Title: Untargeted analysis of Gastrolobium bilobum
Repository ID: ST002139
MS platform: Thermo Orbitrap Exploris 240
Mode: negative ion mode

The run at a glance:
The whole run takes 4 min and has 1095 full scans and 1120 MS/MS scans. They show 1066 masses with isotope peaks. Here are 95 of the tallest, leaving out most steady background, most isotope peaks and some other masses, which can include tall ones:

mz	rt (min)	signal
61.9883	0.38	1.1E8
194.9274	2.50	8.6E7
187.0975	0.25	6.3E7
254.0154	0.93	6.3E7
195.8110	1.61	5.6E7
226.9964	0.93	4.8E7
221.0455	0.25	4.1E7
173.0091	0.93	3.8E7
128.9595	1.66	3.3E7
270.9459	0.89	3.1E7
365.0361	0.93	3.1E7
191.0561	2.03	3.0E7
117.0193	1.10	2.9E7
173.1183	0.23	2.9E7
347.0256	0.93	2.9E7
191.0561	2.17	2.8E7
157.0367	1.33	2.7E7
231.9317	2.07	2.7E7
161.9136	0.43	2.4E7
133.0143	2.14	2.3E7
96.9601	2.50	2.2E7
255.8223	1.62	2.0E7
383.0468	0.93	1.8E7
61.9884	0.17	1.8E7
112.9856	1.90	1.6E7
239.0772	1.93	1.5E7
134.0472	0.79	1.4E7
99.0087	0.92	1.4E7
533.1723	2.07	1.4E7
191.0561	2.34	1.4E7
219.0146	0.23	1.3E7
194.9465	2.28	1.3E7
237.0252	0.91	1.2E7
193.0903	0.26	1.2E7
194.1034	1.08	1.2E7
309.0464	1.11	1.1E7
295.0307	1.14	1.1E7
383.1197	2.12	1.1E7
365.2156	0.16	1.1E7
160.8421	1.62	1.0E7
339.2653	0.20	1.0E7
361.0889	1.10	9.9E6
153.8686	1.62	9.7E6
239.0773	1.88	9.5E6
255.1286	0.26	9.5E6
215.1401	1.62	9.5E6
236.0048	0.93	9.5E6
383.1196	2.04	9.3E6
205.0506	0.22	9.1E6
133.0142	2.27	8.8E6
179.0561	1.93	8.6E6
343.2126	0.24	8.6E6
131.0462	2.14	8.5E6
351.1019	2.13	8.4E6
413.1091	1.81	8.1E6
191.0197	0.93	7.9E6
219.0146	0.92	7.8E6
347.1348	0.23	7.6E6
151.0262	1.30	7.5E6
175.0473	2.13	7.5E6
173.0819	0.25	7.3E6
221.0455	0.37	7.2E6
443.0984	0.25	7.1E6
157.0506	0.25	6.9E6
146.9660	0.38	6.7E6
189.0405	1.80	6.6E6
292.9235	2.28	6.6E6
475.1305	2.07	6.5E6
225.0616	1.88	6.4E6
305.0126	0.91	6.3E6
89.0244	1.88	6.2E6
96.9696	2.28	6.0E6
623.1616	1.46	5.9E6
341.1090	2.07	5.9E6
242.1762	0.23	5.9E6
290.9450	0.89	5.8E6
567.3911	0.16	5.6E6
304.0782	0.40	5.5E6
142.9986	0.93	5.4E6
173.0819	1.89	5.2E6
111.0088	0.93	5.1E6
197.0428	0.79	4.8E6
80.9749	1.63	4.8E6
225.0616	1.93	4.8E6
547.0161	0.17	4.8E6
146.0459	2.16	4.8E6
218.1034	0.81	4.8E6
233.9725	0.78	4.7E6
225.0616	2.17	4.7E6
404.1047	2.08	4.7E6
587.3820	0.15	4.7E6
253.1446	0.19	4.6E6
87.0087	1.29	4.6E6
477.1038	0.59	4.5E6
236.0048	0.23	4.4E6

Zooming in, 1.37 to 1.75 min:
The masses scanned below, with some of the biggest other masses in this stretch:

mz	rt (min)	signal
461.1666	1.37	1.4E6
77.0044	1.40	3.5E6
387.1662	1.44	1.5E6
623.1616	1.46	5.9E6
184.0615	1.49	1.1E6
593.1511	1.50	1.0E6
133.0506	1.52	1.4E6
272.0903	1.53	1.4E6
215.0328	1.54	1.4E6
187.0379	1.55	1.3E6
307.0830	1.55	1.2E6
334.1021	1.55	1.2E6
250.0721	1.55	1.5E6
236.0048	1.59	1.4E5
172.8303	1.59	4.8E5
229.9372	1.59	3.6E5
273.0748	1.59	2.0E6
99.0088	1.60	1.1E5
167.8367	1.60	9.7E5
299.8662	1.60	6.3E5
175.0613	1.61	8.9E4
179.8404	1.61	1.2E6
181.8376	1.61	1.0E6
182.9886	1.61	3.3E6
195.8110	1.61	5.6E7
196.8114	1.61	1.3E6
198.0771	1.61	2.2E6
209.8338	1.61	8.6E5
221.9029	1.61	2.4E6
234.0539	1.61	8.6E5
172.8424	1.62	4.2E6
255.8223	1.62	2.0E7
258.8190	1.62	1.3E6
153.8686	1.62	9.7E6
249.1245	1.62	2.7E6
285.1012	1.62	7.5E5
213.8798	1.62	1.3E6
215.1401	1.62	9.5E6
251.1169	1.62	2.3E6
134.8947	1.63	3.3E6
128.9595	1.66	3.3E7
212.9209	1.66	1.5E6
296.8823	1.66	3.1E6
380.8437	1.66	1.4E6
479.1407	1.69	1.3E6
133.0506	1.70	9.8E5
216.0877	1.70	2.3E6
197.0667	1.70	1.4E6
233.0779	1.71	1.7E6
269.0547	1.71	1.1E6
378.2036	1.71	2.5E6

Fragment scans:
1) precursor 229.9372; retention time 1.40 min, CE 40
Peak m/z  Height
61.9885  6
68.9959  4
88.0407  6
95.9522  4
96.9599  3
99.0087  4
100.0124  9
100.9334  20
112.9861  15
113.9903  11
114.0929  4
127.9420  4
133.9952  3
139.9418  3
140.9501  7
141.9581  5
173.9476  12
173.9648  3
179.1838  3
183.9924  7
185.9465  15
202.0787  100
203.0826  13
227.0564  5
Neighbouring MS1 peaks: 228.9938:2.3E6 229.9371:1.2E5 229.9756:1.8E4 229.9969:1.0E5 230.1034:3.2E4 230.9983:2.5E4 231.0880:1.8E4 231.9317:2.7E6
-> Unassigned. The spectrum may be mixed.

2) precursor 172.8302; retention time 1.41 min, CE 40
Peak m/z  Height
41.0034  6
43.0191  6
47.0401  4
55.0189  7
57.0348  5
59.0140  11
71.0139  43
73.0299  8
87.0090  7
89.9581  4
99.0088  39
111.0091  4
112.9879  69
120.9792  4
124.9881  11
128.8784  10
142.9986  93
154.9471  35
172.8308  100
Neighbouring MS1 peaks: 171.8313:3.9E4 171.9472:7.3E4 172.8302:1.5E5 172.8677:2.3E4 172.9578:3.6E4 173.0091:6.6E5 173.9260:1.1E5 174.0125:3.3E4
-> No annotation. The spectrum may be mixed.

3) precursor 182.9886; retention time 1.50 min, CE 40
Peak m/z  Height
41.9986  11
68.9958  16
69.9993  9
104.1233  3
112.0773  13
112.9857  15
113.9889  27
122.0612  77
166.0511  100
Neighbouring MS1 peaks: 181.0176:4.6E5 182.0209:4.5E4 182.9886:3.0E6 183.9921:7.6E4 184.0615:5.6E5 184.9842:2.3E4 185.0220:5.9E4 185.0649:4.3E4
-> Ion formula probably C3HF6O2-. Some main peaks are unassigned, so the spectrum may be mixed.

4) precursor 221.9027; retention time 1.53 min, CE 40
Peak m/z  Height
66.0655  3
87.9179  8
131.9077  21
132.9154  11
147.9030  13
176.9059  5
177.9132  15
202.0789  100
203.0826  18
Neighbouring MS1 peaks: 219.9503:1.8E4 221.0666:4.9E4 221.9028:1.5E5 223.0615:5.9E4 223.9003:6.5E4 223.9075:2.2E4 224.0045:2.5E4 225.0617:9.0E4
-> Losses from the precursor: CO2 to 177.9132, C2H2O3 to 147.9030.

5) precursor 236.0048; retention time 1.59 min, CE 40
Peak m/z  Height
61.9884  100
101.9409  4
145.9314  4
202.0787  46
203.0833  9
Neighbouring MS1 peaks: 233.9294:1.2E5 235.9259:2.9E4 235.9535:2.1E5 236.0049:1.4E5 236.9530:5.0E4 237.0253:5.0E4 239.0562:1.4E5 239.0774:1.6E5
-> Ion formula probably C6H6NO9-. The spectrum may be mixed.

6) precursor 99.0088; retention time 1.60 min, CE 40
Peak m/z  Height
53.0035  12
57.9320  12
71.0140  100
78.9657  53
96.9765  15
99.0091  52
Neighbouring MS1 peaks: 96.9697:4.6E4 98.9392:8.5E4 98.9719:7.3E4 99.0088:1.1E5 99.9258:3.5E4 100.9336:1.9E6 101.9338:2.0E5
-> The ion is C4H3O3-. May be an in-source fragment.
Peaks:
99.0091 precursor
71.0140 C3H3O2- loss of CO
53.0035 C3HO- loss of CH2O2

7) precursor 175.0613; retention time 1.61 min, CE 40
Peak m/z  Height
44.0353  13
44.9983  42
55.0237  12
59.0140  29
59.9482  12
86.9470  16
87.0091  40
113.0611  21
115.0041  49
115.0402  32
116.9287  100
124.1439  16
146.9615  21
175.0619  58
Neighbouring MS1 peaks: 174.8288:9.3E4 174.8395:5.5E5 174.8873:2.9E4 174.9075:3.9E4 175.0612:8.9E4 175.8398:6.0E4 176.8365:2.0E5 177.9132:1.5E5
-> The ion is C7H11O5-. The spectrum may be mixed.
Peaks:
175.0619 precursor
115.0402 C5H7O3- loss of C2H4O2
115.0041 C4H3O4- loss of C3H8O
113.0611 C6H9O2- loss of CH2O3
87.0091 C3H3O3- loss of C4H8O2
59.0140 C2H3O2- loss of C5H8O3
44.9983 CHO2- loss of C6H10O3

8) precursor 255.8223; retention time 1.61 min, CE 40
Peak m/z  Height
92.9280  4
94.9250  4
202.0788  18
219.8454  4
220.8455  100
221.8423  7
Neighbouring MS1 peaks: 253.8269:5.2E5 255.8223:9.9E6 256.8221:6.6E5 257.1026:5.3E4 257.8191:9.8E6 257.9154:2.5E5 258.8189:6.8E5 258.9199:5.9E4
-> Likely inorganic or metal-containing ion.

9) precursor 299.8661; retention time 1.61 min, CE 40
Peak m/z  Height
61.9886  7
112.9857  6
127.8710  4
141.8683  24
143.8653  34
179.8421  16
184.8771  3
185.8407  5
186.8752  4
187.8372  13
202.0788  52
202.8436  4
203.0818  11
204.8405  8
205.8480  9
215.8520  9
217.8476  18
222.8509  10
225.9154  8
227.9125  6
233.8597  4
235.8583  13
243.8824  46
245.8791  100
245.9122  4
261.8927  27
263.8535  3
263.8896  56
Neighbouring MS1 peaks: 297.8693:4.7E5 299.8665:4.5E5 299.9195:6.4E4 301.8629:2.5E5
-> Likely inorganic or metal-containing ion.

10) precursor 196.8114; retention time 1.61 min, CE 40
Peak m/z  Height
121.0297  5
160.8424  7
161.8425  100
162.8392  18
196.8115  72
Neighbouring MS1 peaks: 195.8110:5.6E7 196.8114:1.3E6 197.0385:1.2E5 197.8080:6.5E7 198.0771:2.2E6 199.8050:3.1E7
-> Likely inorganic or metal-containing ion.

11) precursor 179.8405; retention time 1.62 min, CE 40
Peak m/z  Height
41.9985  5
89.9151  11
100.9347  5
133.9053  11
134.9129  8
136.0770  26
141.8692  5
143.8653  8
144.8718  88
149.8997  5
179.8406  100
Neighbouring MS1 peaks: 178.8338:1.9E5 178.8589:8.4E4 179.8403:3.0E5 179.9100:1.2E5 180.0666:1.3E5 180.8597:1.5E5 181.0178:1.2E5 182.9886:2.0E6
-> Likely inorganic or metal-containing ion.

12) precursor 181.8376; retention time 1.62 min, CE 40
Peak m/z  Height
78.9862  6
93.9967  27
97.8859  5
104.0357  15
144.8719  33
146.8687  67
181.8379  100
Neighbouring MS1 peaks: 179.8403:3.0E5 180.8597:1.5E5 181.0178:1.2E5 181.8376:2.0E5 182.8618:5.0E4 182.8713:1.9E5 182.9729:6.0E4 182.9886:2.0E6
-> Likely inorganic or metal-containing ion.

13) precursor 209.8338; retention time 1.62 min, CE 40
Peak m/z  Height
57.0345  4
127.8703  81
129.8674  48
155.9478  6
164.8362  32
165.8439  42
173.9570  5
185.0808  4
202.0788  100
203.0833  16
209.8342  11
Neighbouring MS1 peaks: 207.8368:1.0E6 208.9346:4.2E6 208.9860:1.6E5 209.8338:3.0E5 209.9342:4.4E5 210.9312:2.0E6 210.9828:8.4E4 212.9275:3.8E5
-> Losses from the precursor: CO2 to 165.8439. The spectrum may be mixed.

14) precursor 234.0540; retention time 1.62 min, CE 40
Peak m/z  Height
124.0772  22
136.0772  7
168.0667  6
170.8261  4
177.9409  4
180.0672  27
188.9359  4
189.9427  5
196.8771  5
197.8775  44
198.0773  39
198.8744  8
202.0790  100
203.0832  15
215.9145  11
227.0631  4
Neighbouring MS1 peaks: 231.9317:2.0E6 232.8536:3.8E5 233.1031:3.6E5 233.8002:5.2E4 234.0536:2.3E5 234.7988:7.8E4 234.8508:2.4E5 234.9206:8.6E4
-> Losses from the precursor: HCl to 198.0773. By mass alone: 168.0667 C8H10NO3-, 136.0772 C8H10NO-, 124.0772 C7H10NO-.

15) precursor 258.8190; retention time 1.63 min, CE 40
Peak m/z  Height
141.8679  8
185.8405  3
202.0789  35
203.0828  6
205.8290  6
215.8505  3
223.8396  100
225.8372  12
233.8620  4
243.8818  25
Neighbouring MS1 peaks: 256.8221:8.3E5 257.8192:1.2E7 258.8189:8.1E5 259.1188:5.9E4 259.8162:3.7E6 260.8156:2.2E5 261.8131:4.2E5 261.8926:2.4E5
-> Likely inorganic or metal-containing ion.

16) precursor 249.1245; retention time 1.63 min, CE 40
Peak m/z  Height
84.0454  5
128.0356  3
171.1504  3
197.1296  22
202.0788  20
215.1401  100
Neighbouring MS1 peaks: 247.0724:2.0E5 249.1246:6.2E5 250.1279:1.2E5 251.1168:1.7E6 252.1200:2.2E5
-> The ion is C13H17N2O3-. This scan alone may not settle the call. Some main peaks are unassigned, so the spectrum may be mixed.

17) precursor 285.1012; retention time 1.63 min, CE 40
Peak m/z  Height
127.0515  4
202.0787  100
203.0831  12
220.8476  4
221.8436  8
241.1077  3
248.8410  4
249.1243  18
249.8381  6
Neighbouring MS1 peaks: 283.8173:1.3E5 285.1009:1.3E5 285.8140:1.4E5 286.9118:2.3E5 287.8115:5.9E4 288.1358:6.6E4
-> The ion is C13H18ClN2O3-. This ion alone may not settle the call. Some main peaks are unassigned, so the spectrum may be mixed.

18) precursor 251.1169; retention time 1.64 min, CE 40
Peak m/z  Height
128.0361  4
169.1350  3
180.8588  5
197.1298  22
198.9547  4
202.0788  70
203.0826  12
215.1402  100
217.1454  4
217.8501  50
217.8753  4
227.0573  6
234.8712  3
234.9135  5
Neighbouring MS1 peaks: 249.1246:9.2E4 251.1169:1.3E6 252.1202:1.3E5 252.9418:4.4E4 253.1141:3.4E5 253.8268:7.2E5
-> The ion is C10H20ClN2O3-. This ion alone may not settle the call.

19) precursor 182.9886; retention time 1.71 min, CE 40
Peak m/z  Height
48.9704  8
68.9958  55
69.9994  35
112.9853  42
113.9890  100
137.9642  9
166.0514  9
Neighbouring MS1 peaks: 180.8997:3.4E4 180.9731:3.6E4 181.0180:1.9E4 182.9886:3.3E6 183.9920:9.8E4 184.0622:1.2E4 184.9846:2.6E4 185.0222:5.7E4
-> Ion formula probably C3HF6O2-. Some main peaks are unassigned, so the spectrum may be mixed.

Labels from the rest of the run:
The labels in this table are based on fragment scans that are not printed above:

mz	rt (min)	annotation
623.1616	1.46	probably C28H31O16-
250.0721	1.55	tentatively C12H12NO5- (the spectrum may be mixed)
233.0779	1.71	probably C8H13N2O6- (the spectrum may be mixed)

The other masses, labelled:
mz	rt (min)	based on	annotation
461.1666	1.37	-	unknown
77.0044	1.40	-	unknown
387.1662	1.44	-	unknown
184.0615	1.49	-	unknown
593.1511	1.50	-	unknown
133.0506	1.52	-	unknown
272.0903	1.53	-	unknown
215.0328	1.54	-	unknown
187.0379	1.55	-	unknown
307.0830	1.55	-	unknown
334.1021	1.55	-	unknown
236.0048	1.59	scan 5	tentatively C6H6NO9- (the spectrum may be mixed)
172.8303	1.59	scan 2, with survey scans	probably an isotope peak of 170.8333
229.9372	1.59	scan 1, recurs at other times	unknown (perhaps background, or a peak's tail)
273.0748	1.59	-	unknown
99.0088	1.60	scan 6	C4H3O3-
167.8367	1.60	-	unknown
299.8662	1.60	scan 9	probably an inorganic or metal-containing ion
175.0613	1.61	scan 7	C7H11O5- (the spectrum may be mixed)
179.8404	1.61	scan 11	probably an inorganic or metal-containing ion
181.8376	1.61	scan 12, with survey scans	probably an isotope peak of 179.8404
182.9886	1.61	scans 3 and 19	tentatively C3HF6O2- (the spectrum may be mixed)
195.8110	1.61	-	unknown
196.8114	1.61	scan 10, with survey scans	probably an isotope peak of 195.8110
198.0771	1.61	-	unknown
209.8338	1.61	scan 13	unknown
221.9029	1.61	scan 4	unknown
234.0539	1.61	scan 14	unknown
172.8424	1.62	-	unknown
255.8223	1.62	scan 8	probably an inorganic or metal-containing ion
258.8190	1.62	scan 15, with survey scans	probably an isotope peak of 255.8223
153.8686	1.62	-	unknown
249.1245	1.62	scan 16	probably C13H17N2O3- (the spectrum may be mixed)
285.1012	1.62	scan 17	probably C13H18ClN2O3- (the spectrum may be mixed)
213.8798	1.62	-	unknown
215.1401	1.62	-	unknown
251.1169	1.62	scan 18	probably C10H20ClN2O3-
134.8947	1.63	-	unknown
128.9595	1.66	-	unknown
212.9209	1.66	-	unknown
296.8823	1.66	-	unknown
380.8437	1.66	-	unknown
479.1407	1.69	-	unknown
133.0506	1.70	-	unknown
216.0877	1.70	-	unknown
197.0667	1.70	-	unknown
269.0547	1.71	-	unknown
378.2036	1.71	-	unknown